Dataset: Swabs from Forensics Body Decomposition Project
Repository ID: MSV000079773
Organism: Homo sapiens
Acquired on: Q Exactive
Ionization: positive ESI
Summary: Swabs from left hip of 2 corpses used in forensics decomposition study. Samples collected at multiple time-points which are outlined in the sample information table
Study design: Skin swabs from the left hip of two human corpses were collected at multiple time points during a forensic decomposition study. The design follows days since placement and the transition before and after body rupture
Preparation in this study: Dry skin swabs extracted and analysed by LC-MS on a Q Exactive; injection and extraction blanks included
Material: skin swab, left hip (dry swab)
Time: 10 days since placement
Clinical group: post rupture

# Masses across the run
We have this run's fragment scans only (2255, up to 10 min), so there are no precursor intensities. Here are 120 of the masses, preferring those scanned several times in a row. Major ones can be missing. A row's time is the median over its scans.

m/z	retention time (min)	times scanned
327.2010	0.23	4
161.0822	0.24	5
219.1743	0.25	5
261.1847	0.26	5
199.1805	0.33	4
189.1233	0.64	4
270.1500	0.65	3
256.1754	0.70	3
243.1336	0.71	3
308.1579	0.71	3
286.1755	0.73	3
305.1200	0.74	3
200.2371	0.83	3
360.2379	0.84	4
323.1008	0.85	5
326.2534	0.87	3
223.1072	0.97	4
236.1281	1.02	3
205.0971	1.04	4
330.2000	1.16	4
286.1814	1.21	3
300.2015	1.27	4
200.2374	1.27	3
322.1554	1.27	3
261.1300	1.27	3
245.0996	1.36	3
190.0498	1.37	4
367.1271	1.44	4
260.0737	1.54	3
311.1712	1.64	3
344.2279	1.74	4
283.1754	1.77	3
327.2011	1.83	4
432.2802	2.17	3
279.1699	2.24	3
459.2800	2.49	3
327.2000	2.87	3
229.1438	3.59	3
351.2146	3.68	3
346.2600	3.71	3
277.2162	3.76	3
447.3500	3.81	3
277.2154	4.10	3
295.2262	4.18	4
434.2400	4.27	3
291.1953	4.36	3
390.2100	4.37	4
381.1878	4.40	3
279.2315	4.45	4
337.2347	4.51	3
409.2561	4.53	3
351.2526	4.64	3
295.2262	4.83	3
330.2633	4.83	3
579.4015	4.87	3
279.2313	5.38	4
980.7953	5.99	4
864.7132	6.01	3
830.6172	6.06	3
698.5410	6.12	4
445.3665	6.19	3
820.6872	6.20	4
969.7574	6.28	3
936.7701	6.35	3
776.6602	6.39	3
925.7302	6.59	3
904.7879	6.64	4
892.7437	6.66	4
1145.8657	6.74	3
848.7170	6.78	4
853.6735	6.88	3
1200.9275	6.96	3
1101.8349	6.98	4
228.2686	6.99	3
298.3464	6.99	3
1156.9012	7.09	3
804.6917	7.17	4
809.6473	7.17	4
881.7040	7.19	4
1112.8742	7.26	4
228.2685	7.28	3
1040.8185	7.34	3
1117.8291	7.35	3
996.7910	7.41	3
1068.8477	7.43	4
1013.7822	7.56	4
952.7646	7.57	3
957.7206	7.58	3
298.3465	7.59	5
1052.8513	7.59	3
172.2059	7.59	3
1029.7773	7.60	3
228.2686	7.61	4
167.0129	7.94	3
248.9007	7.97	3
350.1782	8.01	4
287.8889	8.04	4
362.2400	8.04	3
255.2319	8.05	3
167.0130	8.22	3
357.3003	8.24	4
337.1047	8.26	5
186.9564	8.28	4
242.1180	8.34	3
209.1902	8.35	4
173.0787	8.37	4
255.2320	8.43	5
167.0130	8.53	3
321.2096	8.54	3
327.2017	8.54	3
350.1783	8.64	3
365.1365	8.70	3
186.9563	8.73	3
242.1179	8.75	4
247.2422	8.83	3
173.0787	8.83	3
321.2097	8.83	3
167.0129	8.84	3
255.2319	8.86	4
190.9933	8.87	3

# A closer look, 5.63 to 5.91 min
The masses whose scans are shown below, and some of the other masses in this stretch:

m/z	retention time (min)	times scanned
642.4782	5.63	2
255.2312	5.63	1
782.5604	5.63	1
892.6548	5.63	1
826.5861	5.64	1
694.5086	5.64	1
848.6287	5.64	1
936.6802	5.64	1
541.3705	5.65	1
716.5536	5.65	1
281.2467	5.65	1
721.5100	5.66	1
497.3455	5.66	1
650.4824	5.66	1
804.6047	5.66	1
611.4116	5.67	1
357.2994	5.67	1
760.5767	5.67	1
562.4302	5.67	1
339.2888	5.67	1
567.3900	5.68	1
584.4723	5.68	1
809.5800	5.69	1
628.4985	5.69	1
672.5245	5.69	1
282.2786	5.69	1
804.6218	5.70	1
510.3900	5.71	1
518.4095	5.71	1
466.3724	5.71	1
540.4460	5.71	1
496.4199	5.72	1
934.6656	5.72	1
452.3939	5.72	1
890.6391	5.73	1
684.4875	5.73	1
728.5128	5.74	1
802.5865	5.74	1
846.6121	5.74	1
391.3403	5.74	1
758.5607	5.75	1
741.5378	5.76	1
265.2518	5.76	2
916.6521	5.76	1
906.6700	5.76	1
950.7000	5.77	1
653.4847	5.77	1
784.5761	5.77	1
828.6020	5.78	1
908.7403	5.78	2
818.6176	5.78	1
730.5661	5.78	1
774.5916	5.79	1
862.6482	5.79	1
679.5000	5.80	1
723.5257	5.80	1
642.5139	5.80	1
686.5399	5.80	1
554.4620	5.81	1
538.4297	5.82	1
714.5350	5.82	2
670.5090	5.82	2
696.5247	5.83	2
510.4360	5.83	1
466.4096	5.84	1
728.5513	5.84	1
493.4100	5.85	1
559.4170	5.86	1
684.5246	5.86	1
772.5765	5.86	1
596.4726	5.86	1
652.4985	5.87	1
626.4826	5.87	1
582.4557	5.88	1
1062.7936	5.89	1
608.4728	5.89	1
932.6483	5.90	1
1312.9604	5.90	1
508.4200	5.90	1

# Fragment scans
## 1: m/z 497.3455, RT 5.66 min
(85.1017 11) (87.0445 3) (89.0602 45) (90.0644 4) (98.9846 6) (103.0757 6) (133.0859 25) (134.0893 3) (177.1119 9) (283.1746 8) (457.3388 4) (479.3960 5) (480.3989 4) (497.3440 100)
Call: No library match. Ranked ion formulas (unconfirmed): C28H49O7+, score 0.44. By mass alone: 89.0602 C4H9O2+, 87.0445 C4H7O2+, 85.1017 C6H13+. Possible markers: 89.0602 (polyethylene glycol unit).

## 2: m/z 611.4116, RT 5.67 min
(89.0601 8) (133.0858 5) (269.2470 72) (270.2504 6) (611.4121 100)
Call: Ion C32H60NaO9+, likely [M+Na]+ of C32H60O9; structure open. Class: Fatty Acyls. This ion alone may not settle the call.
Assigned peaks: 269.2470: C17H33O2+ | 611.4121: C32H60NaO9+ precursor

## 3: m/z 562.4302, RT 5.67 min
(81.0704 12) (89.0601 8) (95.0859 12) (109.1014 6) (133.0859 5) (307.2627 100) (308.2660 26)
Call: [M+NH4]+ of C30H56O8; a weak lead is CCCCCC=CCC=CCCCCCCCC(=O)OCCOCCOCCOCCOCCOCCO or something close to it.
Assigned peaks: 81.0704: C6H9+ | 95.0859: C7H11+ | 109.1014: C8H13+ | 307.2627: C20H35O2+

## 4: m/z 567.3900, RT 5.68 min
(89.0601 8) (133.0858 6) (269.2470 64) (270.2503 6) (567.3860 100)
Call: Appears at about the same time as scan 3, and together they fit one molecule, C30H56O8, as [M+NH4]+ there and [M+Na]+ here. From this scan alone: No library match. Ranked ion formulas (unconfirmed): C32H55O8+, score 0.40. By mass alone: 89.0601 C4H9O2+.

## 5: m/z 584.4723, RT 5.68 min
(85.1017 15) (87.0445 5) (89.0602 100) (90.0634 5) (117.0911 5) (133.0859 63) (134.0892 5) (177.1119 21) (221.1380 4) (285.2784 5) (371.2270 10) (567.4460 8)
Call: [M+NH4]+ of C30H62O9; a weak lead is CCCCCCCCCCCCCCOCCOCCOCCOCCOCCOCCOCCOCCO or something close to it. Class: Organooxygen compounds.
Assigned peaks: 85.1017: C6H13+ | 87.0445: C4H7O2+ | 89.0602: C4H9O2+ | 117.0911: C6H13O2+ | 177.1119: C8H17O4+ | 221.1380: C10H21O5+ | 285.2784: C18H37O2+ | 371.2270: C16H35O9+ | 567.4460: C30H63O9+

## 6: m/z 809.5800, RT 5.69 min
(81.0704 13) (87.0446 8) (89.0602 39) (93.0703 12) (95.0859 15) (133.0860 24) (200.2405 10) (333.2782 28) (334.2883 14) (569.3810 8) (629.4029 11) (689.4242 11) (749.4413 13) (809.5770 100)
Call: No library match. Formula: undetermined. By mass alone: 95.0859 C7H11+, 93.0703 C7H9+, 89.0602 C4H9O2+, 87.0446 C4H7O2+, 81.0704 C6H9+. Possible markers: 89.0602 (polyethylene glycol unit).

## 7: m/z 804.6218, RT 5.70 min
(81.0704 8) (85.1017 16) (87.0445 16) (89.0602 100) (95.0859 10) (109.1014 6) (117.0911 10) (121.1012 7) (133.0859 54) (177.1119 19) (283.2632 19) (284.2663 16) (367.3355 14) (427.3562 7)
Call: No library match. Formula: undetermined. By mass alone: 121.1012 C9H13+, 109.1014 C8H13+, 95.0859 C7H11+, 89.0602 C4H9O2+, 87.0445 C4H7O2+, 85.1017 C6H13+, 81.0704 C6H9+. Possible markers: 89.0602 (polyethylene glycol unit).

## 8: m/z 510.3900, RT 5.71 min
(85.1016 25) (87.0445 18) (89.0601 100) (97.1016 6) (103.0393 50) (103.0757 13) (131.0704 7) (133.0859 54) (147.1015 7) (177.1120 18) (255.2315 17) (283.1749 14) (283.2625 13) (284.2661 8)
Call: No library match. Ranked ion formulas (unconfirmed): C26H57NO6P+, score 0.54. Top candidate: [M+H]+ of C26H56NO6P. Assuming C26H57NO6P+: fragment formulas: 283.2625 C18H35O2+, 255.2315 C16H31O2+, 147.1015 C7H15O3+, 131.0704 C6H11O3+, 103.0757 C5H11O2+, 103.0393 C4H7O3+, 97.1016 C7H13+, 87.0445 C4H7O2+, 85.1016 C6H13+.

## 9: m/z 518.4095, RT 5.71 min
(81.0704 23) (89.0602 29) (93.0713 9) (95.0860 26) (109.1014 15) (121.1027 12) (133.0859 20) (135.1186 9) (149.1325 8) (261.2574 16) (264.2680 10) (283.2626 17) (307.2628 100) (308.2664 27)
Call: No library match. Formula: undetermined. By mass alone: 149.1325 C11H17+, 109.1014 C8H13+, 95.0860 C7H11+, 89.0602 C4H9O2+, 81.0704 C6H9+. Possible markers: 89.0602 (polyethylene glycol unit).

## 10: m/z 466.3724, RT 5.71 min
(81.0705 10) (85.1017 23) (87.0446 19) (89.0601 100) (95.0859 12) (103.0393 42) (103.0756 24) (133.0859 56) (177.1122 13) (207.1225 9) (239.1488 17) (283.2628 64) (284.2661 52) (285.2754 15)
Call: Tentative composition C24H52NO7+.
Assigned peaks: 81.0705: C6H9+ | 85.1017: C6H13+ | 87.0446: C4H7O2+ | 95.0859: C7H11+ | 103.0393: C4H7O3+ | 103.0756: C5H11O2+ | 207.1225: C9H19O5+ | 239.1488: C10H23O6+
Candidates for C24H48O7 [M+NH4]+, with the chance of each: CCCCCCCCCCCCCCOCCOCCOCCOCCOCC(=O)O (0.31) | other (0.69)

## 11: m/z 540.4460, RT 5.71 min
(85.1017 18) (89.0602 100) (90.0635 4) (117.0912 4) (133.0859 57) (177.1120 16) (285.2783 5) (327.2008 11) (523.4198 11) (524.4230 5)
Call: [M+NH4]+ of C28H58O8; a weak lead is CCCCCCCCCCCCCCOCCOCCOCCOCCOCCOCCOCCO or something close to it. Class: Organooxygen compounds.
Assigned peaks: 85.1017: C6H13+ | 117.0912: C6H13O2+ | 285.2783: C18H37O2+ | 327.2008: C14H31O8+ | 523.4198: C28H59O8+

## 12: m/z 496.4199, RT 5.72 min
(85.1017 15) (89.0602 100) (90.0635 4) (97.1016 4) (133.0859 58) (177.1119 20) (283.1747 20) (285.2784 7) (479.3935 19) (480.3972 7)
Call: Ion C26H58NO7+, likely [M+NH4]+ of C26H54O7; structure open.
Assigned peaks: 85.1017: C6H13+ | 97.1016: C7H13+ | 283.1747: C12H27O7+ | 479.3935: C26H55O7+

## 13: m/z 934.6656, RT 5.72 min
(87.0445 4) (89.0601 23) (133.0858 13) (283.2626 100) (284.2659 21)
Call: Likely CCCCCCCCCCCCCCCC(=O)OCCOCCOCCOCCOCCOCCOCCOCCOCCOCCOCCOCCOCCOCCOCCO or a close isomer (C46H92O17, [M+NH4]+). Class: Fatty Acyls.
Assigned peaks: 87.0445: C4H7O2+ | 89.0601: C4H9O2+ | 283.2626: C18H35O2+

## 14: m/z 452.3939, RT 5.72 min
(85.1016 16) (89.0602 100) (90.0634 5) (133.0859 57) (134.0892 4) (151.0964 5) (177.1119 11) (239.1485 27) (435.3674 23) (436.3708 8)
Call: [M+NH4]+ of C24H50O6; a weak lead is CCCCCCCCCCCCCCOCCOCCOCCOCCOCCO or something close to it. Class: Organooxygen compounds.
Assigned peaks: 85.1016: C6H13+ | 151.0964: C6H15O4+ | 239.1485: C10H23O6+ | 435.3674: C24H51O6+

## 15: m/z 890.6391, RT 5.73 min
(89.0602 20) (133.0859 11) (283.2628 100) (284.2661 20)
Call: Likely CCCCCCCCCCCCCCCC(=O)OCCOCCOCCOCCOCCOCCOCCOCCOCCOCCOCCOCCOCCOCCO or a close isomer (C44H88O16, [M+NH4]+).
Assigned peaks: 89.0602: C4H9O2+ | 283.2628: C18H35O2+

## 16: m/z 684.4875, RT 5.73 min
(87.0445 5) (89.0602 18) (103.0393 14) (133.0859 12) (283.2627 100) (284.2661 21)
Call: Likely CCCCCCCCCCCCCCCC(=O)OCCOCCOCCOCCOCCOCCOCCOCCOCC(=O)O or a close isomer (C34H66O12, [M+NH4]+). Class: Carboxylic acids and derivatives.
Assigned peaks: 87.0445: C4H7O2+ | 89.0602: C4H9O2+ | 103.0393: C4H7O3+ | 283.2627: C18H35O2+

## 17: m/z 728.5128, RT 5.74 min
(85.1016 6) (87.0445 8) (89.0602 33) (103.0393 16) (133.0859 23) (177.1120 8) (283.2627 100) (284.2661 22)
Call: [M+NH4]+ of C36H70O13; a weak lead is CCCCCCCCCCCCCCCC(=O)OCCOCCOCCOCCOCCOCCOCCOCCOCCOCC(=O)O or something close to it. Class: Carboxylic acids and derivatives.
Assigned peaks: 85.1016: C6H13+ | 87.0445: C4H7O2+ | 89.0602: C4H9O2+ | 103.0393: C4H7O3+ | 177.1120: C8H17O4+ | 283.2627: C18H35O2+

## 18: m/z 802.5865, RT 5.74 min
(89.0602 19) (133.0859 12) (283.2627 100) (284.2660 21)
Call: Likely CCCCCCCCCCCCCCCC(=O)OCCOCCOCCOCCOCCOCCOCCOCCOCCOCCOCCOCCO or a close isomer (C40H80O14, [M+NH4]+).
Assigned peaks: 89.0602: C4H9O2+ | 283.2627: C18H35O2+

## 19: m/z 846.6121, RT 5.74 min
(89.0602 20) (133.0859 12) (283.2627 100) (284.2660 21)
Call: Likely CCCCCCCCCCCCCCCC(=O)OCCOCCOCCOCCOCCOCCOCCOCCOCCOCCOCCOCCOCCO or a close isomer (C42H84O15, [M+NH4]+). Class: Fatty Acyls.
Assigned peaks: 89.0602: C4H9O2+ | 283.2627: C18H35O2+

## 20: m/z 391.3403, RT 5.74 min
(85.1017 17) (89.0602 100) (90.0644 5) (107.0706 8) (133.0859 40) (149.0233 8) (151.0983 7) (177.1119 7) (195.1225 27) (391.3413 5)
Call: Likely 2-[2-[2-(2-tetradecoxyethoxy)ethoxy]ethoxy]ethanol, CCCCCCCCCCCCCCOCCOCCOCCOCCO or a close isomer (C22H46O5, [M+H]+). Class: Organooxygen compounds.
Assigned peaks: 85.1017: C6H13+ | 107.0706: C4H11O3+ | 195.1225: C8H19O5+ | 391.3413: C22H47O5+ precursor

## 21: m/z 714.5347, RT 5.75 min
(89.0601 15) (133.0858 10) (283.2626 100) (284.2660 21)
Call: Likely CCCCCCCCCCCCCCCC(=O)OCCOCCOCCOCCOCCOCCOCCOCCOCCOCCO or a close isomer (C36H72O12, [M+NH4]+). Class: Fatty Acyls.
Assigned peaks: 89.0601: C4H9O2+ | 283.2626: C18H35O2+

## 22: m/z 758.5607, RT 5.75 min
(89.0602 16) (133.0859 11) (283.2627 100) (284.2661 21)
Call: Likely CCCCCCCCCCCCCCCC(=O)OCCOCCOCCOCCOCCOCCOCCOCCOCCOCCOCCO or a close isomer (C38H76O13, [M+NH4]+). Class: Fatty Acyls.
Assigned peaks: 89.0602: C4H9O2+ | 283.2627: C18H35O2+

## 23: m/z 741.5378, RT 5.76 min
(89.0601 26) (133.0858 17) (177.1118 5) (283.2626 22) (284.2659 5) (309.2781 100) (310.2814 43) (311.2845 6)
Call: Appears at about the same time as scan 22, and together they fit one molecule, C38H76O13, as [M+NH4]+ there and [M+H]+ here. [M+H]+ of C38H76O13; a weak lead is CCCCCCCCCCCCCCCC(=O)OCCOCCOCCOCCOCCOCCOCCOCCOCCOCCOCCO or something close to it. A better scan would help confirm this.
Assigned peaks: 89.0601: C4H9O2+ | 177.1118: C8H17O4+ | 283.2626: C18H35O2+ | 309.2781: C20H37O2+

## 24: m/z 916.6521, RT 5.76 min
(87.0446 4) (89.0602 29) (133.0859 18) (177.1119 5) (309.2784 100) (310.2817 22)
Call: Likely CCCCCCCCC=CCCCCCCCC(=O)OCCOCCOCCOCCOCCOCCOCCOCCOCCOCCOCCOCCOCCOCCO or a close isomer (C46H90O16, [M+NH4]+).
Assigned peaks: 87.0446: C4H7O2+ | 89.0602: C4H9O2+ | 177.1119: C8H17O4+ | 309.2784: C20H37O2+

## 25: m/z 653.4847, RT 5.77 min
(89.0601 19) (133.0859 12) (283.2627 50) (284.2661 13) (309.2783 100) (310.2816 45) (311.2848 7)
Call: [M+H]+ of C34H68O11; a weak lead is CCCCCCCCCCCCCCCC(=O)OCCOCCOCCOCCOCCOCCOCCOCCOCCO or something close to it.
Assigned peaks: 89.0601: C4H9O2+ | 283.2627: C18H35O2+ | 309.2783: C20H37O2+

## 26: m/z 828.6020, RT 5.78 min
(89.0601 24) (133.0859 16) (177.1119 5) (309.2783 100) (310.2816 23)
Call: [M+NH4]+ of C42H82O14; a weak lead is CCCCCCCCC=CCCCCCCCC(=O)OCCOCCOCCOCCOCCOCCOCCOCCOCCOCCOCCOCCO or something close to it.
Assigned peaks: 89.0601: C4H9O2+ | 177.1119: C8H17O4+ | 309.2783: C20H37O2+

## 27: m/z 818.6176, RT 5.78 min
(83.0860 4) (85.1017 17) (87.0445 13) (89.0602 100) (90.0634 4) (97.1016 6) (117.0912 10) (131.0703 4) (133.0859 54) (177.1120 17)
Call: [M+NH4]+ of C41H84O14; a weak lead is CCCCCCCCCCCCCCCOCCOCCOCCOCCOCCOCCOCCOCCOCCOCCOCCOCCOCCO or something close to it.
Assigned peaks: 83.0860: C6H11+ | 85.1017: C6H13+ | 87.0445: C4H7O2+ | 89.0602: C4H9O2+ | 97.1016: C7H13+ | 117.0912: C6H13O2+ | 131.0703: C6H11O3+ | 177.1120: C8H17O4+

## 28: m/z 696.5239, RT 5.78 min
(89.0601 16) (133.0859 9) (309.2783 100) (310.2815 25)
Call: [M+NH4]+ of C36H70O11; a weak lead is CCCCCCCCC=CCCCCCCCC(=O)OCCOCCOCCOCCOCCOCCOCCOCCOCCO or something close to it.
Assigned peaks: 89.0601: C4H9O2+ | 309.2783: C20H37O2+

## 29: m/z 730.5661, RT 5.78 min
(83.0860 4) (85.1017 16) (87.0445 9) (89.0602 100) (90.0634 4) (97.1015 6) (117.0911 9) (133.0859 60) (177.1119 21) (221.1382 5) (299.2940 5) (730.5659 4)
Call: [M+NH4]+ of C37H76O12; a weak lead is CCCCCCCCCCCCCCCOCCOCCOCCOCCOCCOCCOCCOCCOCCOCCOCCO or something close to it. Class: Organooxygen compounds.
Assigned peaks: 83.0860: C6H11+ | 85.1017: C6H13+ | 87.0445: C4H7O2+ | 89.0602: C4H9O2+ | 97.1015: C7H13+ | 117.0911: C6H13O2+ | 177.1119: C8H17O4+ | 221.1382: C10H21O5+ | 299.2940: C19H39O2+ | 730.5659: C37H80NO12+ precursor
Candidates for C37H76O12 [M+NH4]+, with the chance of each: CCCCCCCCCCCCCCCOCCOCCOCCOCCOCCOCCOCCOCCOCCOCCOCCO (0.41) | other (0.59)

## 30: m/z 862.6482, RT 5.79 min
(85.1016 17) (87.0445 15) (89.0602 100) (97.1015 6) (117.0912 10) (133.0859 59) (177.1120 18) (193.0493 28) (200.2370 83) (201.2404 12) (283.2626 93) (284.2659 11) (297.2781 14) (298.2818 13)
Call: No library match. Formula: undetermined. By mass alone: 97.1015 C7H13+, 89.0602 C4H9O2+, 87.0445 C4H7O2+, 85.1016 C6H13+. Possible markers: 89.0602 (polyethylene glycol unit).

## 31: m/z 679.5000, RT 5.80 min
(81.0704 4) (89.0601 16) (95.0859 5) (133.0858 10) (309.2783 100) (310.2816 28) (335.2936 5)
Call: Comes out with scan 28, and together they fit one molecule, C36H70O11, as [M+NH4]+ there and [M+H]+ here. [M+H]+ of C36H70O11; a weak lead is CCCCCCCCC=CCCCCCCCC(=O)OCCOCCOCCOCCOCCOCCOCCOCCOCCO or something close to it.
Assigned peaks: 81.0704: C6H9+ | 89.0601: C4H9O2+ | 95.0859: C7H11+ | 309.2783: C20H37O2+ | 335.2936: C22H39O2+

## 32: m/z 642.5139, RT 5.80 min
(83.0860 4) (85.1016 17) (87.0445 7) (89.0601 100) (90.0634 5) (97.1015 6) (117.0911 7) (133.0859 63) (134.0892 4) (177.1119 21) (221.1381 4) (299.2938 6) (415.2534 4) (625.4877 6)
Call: [M+NH4]+ of C33H68O10; a weak lead is CCCCCCCCCCCCCCCOCCOCCOCCOCCOCCOCCOCCOCCOCCO or something close to it. Class: Organooxygen compounds.
Assigned peaks: 83.0860: C6H11+ | 85.1016: C6H13+ | 87.0445: C4H7O2+ | 89.0601: C4H9O2+ | 97.1015: C7H13+ | 117.0911: C6H13O2+ | 177.1119: C8H17O4+ | 221.1381: C10H21O5+ | 299.2938: C19H39O2+ | 415.2534: C18H39O10+ | 625.4877: C33H69O10+

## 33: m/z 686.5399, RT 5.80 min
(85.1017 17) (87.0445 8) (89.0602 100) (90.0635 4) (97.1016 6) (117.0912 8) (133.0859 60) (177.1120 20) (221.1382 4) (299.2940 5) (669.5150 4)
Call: [M+NH4]+ of C35H72O11; a weak lead is CCCCCCCCCCCCCCCOCCOCCOCCOCCOCCOCCOCCOCCOCCOCCO or something close to it. Class: Organooxygen compounds.
Assigned peaks: 85.1017: C6H13+ | 87.0445: C4H7O2+ | 89.0602: C4H9O2+ | 97.1016: C7H13+ | 117.0912: C6H13O2+ | 177.1120: C8H17O4+ | 221.1382: C10H21O5+ | 299.2940: C19H39O2+ | 669.5150: C35H73O11+

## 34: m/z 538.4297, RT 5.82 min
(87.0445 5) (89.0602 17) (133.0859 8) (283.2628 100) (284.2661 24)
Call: Likely CCCCCCCCCCCCCCCC(=O)OCCOCCOCCOCCOCCOCCO or a close isomer (C28H56O8, [M+NH4]+).
Assigned peaks: 87.0445: C4H7O2+ | 283.2628: C18H35O2+

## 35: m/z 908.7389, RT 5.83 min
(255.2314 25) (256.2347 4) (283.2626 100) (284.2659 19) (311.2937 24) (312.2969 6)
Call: Ion C50H102NO12+, likely [M+NH4]+ of C50H98O12; structure open.
Assigned peaks: 255.2314: C16H31O2+ | 283.2626: C18H35O2+ | 311.2937: C20H39O2+
Candidates for C50H98O12 [M+NH4]+, with the chance of each: CCCCCCCCCCCCCCCC(=O)OCCOCCOCCOCCOCCOCCOCCOCCOCCOC(=O)CCCCCCCCCCCCCCC (0.30) | other (0.70)

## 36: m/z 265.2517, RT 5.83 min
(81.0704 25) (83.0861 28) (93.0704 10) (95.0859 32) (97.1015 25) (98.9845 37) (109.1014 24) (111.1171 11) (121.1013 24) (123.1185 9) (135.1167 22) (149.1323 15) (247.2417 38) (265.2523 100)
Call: Composition C18H33O+; not identified further.
Assigned peaks: 81.0704: C6H9+ | 83.0861: C6H11+ | 93.0704: C7H9+ | 95.0859: C7H11+ | 97.1015: C7H13+ | 109.1014: C8H13+ | 111.1171: C8H15+ | 121.1013: C9H13+ | 135.1167: C10H15+ | 149.1323: C11H17+ | 247.2417: C18H31+ | 265.2523: C18H33O+ precursor

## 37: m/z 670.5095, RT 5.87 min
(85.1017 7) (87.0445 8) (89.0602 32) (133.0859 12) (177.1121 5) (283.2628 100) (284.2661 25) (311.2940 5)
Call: Comes out with scan 25, and the two masses fit one molecule, C34H68O11, as [M+H]+ there and [M+NH4]+ here. Likely CCCCCCCCCCCCCCCC(=O)OCCOCCOCCOCCOCCOCCOCCOCCOCCO or a close isomer (C34H68O11, [M+NH4]+). Class: Fatty Acyls.
Assigned peaks: 85.1017: C6H13+ | 87.0445: C4H7O2+ | 89.0602: C4H9O2+ | 177.1121: C8H17O4+ | 283.2628: C18H35O2+ | 311.2940: C20H39O2+

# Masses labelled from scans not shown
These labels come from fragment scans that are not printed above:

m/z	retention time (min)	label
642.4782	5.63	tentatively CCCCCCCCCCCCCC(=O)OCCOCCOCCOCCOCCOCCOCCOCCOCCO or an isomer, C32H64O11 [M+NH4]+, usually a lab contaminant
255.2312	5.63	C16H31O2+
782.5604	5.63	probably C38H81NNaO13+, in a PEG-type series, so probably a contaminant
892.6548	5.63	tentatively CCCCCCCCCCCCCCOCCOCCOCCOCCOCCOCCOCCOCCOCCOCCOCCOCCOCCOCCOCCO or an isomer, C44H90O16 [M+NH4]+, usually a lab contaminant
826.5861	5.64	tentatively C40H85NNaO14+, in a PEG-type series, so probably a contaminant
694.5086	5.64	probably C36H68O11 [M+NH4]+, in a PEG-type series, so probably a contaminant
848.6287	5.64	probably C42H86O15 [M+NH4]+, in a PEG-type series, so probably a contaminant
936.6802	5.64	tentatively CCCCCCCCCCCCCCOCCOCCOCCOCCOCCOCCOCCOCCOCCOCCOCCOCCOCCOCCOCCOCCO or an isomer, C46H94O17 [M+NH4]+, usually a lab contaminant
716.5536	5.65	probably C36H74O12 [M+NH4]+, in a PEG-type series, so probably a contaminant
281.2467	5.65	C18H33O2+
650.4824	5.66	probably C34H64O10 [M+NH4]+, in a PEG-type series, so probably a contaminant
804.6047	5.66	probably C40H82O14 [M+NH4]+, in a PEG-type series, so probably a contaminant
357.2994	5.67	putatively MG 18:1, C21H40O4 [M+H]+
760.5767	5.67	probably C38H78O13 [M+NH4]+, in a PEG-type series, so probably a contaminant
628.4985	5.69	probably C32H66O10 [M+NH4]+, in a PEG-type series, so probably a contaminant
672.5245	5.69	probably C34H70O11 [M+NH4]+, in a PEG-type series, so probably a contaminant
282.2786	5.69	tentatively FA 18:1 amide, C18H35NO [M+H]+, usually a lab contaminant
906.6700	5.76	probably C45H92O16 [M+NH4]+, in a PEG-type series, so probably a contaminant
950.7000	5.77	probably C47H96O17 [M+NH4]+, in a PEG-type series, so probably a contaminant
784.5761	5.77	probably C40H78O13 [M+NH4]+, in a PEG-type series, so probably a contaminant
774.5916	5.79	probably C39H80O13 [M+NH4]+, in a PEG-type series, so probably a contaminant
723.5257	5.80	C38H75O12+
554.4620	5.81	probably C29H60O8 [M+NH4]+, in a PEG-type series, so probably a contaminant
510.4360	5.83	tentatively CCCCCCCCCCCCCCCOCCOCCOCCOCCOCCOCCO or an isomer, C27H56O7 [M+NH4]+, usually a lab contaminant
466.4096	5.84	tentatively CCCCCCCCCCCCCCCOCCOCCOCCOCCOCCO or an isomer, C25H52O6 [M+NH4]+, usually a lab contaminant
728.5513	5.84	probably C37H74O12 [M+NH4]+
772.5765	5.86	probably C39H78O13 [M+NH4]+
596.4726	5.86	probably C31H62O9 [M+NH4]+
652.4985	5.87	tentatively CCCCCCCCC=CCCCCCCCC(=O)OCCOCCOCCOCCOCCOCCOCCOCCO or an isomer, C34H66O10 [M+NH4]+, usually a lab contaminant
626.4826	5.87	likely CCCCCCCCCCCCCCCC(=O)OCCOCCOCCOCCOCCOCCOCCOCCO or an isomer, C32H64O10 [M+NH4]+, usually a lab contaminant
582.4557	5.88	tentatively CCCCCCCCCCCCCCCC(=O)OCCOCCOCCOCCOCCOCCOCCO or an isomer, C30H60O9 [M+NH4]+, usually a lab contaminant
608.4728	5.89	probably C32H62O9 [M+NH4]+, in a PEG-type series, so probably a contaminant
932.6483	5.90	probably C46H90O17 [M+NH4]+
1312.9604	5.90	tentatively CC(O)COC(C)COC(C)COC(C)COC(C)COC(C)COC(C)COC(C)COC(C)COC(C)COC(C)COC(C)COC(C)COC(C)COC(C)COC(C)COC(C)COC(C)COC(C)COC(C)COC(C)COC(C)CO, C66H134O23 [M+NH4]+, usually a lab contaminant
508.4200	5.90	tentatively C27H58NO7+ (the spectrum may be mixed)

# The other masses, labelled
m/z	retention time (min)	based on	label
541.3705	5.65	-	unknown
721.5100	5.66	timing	probably [M+Na]+ of the molecule that gives 716.5536 (C36H74O12), in a PEG-type series, so probably a contaminant
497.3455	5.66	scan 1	unknown
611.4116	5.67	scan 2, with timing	probably C32H60O9 [M+Na]+, though it may just be [M+2Na-H]+ of the molecule that gives 584.4723 (tentatively CCCCCCCCCCCCCCOCCOCCOCCOCCOCCOCCOCCOCCO or an isomer), usually a lab contaminant
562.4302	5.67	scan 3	tentatively CCCCCC=CCC=CCCCCCCCC(=O)OCCOCCOCCOCCOCCOCCO or an isomer, C30H56O8 [M+NH4]+, usually a lab contaminant
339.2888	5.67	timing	probably [M+H-H2O]+ of the molecule that gives 357.2994 (putatively MG 18:1)
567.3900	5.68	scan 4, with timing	probably [M+Na]+ of the molecule that gives 562.4302 (tentatively CCCCCC=CCC=CCCCCCCCC(=O)OCCOCCOCCOCCOCCOCCO or an isomer), usually a lab contaminant
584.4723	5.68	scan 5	tentatively CCCCCCCCCCCCCCOCCOCCOCCOCCOCCOCCOCCOCCO or an isomer, C30H62O9 [M+NH4]+, usually a lab contaminant
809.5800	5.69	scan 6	unknown
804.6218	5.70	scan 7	unknown
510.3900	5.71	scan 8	unknown
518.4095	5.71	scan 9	unknown
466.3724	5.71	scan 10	tentatively C24H52NO7+
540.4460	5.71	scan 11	tentatively CCCCCCCCCCCCCCOCCOCCOCCOCCOCCOCCOCCO or an isomer, C28H58O8 [M+NH4]+, usually a lab contaminant
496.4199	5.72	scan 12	probably C26H54O7 [M+NH4]+, in a PEG-type series, so probably a contaminant
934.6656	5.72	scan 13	likely CCCCCCCCCCCCCCCC(=O)OCCOCCOCCOCCOCCOCCOCCOCCOCCOCCOCCOCCOCCOCCOCCO or an isomer, C46H92O17 [M+NH4]+, usually a lab contaminant
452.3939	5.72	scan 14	tentatively CCCCCCCCCCCCCCOCCOCCOCCOCCOCCO or an isomer, C24H50O6 [M+NH4]+, usually a lab contaminant
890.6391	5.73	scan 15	likely CCCCCCCCCCCCCCCC(=O)OCCOCCOCCOCCOCCOCCOCCOCCOCCOCCOCCOCCOCCOCCO or an isomer, C44H88O16 [M+NH4]+, usually a lab contaminant
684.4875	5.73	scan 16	likely CCCCCCCCCCCCCCCC(=O)OCCOCCOCCOCCOCCOCCOCCOCCOCC(=O)O or an isomer, C34H66O12 [M+NH4]+, usually a lab contaminant
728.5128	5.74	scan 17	tentatively CCCCCCCCCCCCCCCC(=O)OCCOCCOCCOCCOCCOCCOCCOCCOCCOCC(=O)O or an isomer, C36H70O13 [M+NH4]+, usually a lab contaminant
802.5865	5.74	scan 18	likely CCCCCCCCCCCCCCCC(=O)OCCOCCOCCOCCOCCOCCOCCOCCOCCOCCOCCOCCO or an isomer, C40H80O14 [M+NH4]+, usually a lab contaminant
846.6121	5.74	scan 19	likely CCCCCCCCCCCCCCCC(=O)OCCOCCOCCOCCOCCOCCOCCOCCOCCOCCOCCOCCOCCO or an isomer, C42H84O15 [M+NH4]+, usually a lab contaminant
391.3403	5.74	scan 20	likely 2-[2-[2-(2-tetradecoxyethoxy)ethoxy]ethoxy]ethanol or an isomer, C22H46O5 [M+H]+, usually a lab contaminant
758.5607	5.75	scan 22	likely CCCCCCCCCCCCCCCC(=O)OCCOCCOCCOCCOCCOCCOCCOCCOCCOCCOCCO or an isomer, C38H76O13 [M+NH4]+, usually a lab contaminant
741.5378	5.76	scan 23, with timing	probably [M+H]+ of the molecule that gives 758.5607 (C38H76O13), usually a lab contaminant
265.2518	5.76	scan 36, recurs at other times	C18H33O+ (perhaps background, or a peak's tail)
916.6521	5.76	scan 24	likely CCCCCCCCC=CCCCCCCCC(=O)OCCOCCOCCOCCOCCOCCOCCOCCOCCOCCOCCOCCOCCOCCO or an isomer, C46H90O16 [M+NH4]+, usually a lab contaminant
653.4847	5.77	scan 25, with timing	probably [M+H]+ of the molecule that gives 670.5090 (C34H68O11), usually a lab contaminant
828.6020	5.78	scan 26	tentatively CCCCCCCCC=CCCCCCCCC(=O)OCCOCCOCCOCCOCCOCCOCCOCCOCCOCCOCCOCCO or an isomer, C42H82O14 [M+NH4]+, usually a lab contaminant
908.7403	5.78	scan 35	probably C50H98O12 [M+NH4]+
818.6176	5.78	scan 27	tentatively CCCCCCCCCCCCCCCOCCOCCOCCOCCOCCOCCOCCOCCOCCOCCOCCOCCOCCO or an isomer, C41H84O14 [M+NH4]+, usually a lab contaminant
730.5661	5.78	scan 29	tentatively CCCCCCCCCCCCCCCOCCOCCOCCOCCOCCOCCOCCOCCOCCOCCOCCO or an isomer, C37H76O12 [M+NH4]+, usually a lab contaminant
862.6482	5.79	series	likely an ethoxylated polymer, in a series 44.026 Da apart in neutral mass
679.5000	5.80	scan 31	tentatively CCCCCCCCC=CCCCCCCCC(=O)OCCOCCOCCOCCOCCOCCOCCOCCOCCO or an isomer, C36H70O11 [M+H]+, usually a lab contaminant
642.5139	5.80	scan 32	tentatively CCCCCCCCCCCCCCCOCCOCCOCCOCCOCCOCCOCCOCCOCCO or an isomer, C33H68O10 [M+NH4]+, usually a lab contaminant
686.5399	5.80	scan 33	tentatively CCCCCCCCCCCCCCCOCCOCCOCCOCCOCCOCCOCCOCCOCCOCCO or an isomer, C35H72O11 [M+NH4]+, usually a lab contaminant
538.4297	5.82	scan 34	likely CCCCCCCCCCCCCCCC(=O)OCCOCCOCCOCCOCCOCCO or an isomer, C28H56O8 [M+NH4]+, usually a lab contaminant
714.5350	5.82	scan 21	likely CCCCCCCCCCCCCCCC(=O)OCCOCCOCCOCCOCCOCCOCCOCCOCCOCCO or an isomer, C36H72O12 [M+NH4]+, usually a lab contaminant
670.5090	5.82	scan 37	likely CCCCCCCCCCCCCCCC(=O)OCCOCCOCCOCCOCCOCCOCCOCCOCCO or an isomer, C34H68O11 [M+NH4]+, usually a lab contaminant
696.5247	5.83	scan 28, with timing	probably [M+NH4]+ of the molecule that gives 679.5000 (C36H70O11), usually a lab contaminant
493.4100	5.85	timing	probably [M+H]+ of the molecule that gives 510.4360 (tentatively CCCCCCCCCCCCCCCOCCOCCOCCOCCOCCOCCO or an isomer), usually a lab contaminant
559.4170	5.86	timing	probably [M+Na]+ of the molecule that gives 554.4620 (C29H60O8), in a PEG-type series, so probably a contaminant
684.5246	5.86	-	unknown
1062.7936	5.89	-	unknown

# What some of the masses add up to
- At 5.65 min, 2 masses probably come from one molecule, C36H74O12, in a PEG-type series, so probably a contaminant: 716.5536 [M+NH4]+ and 721.5100 [M+Na]+.
- At 5.67 min, 2 masses probably come from one molecule, putatively MG 18:1 (C21H40O4): 357.2994 [M+H]+ and 339.2888 [M+H-H2O]+.
- At 5.67 min, 2 masses probably come from one molecule, tentatively CCCCCC=CCC=CCCCCCCCC(=O)OCCOCCOCCOCCOCCOCCO or an isomer (C30H56O8), usually a lab contaminant: 562.4302 [M+NH4]+ and 567.3900 [M+Na]+.
- At 5.75 min, 2 masses probably come from one molecule, likely CCCCCCCCCCCCCCCC(=O)OCCOCCOCCOCCOCCOCCOCCOCCOCCOCCOCCO or an isomer (C38H76O13), usually a lab contaminant: 758.5607 [M+NH4]+ and 741.5378 [M+H]+.
- At 5.80 min, 2 masses probably come from one molecule, tentatively CCCCCCCCC=CCCCCCCCC(=O)OCCOCCOCCOCCOCCOCCOCCOCCOCCO or an isomer (C36H70O11), usually a lab contaminant: 679.5000 [M+H]+ and 696.5247 [M+NH4]+.
- At 5.81 min, 2 masses probably come from one molecule, C29H60O8, in a PEG-type series, so probably a contaminant: 554.4620 [M+NH4]+ and 559.4170 [M+Na]+.
- At 5.82 min, 2 masses probably come from one molecule, likely CCCCCCCCCCCCCCCC(=O)OCCOCCOCCOCCOCCOCCOCCOCCOCCO or an isomer (C34H68O11), usually a lab contaminant: 670.5090 [M+NH4]+ and 653.4847 [M+H]+.
- At 5.83 min, 2 masses probably come from one molecule, tentatively CCCCCCCCCCCCCCCOCCOCCOCCOCCOCCOCCO or an isomer (C27H56O7), usually a lab contaminant: 510.4360 [M+NH4]+ and 493.4100 [M+H]+.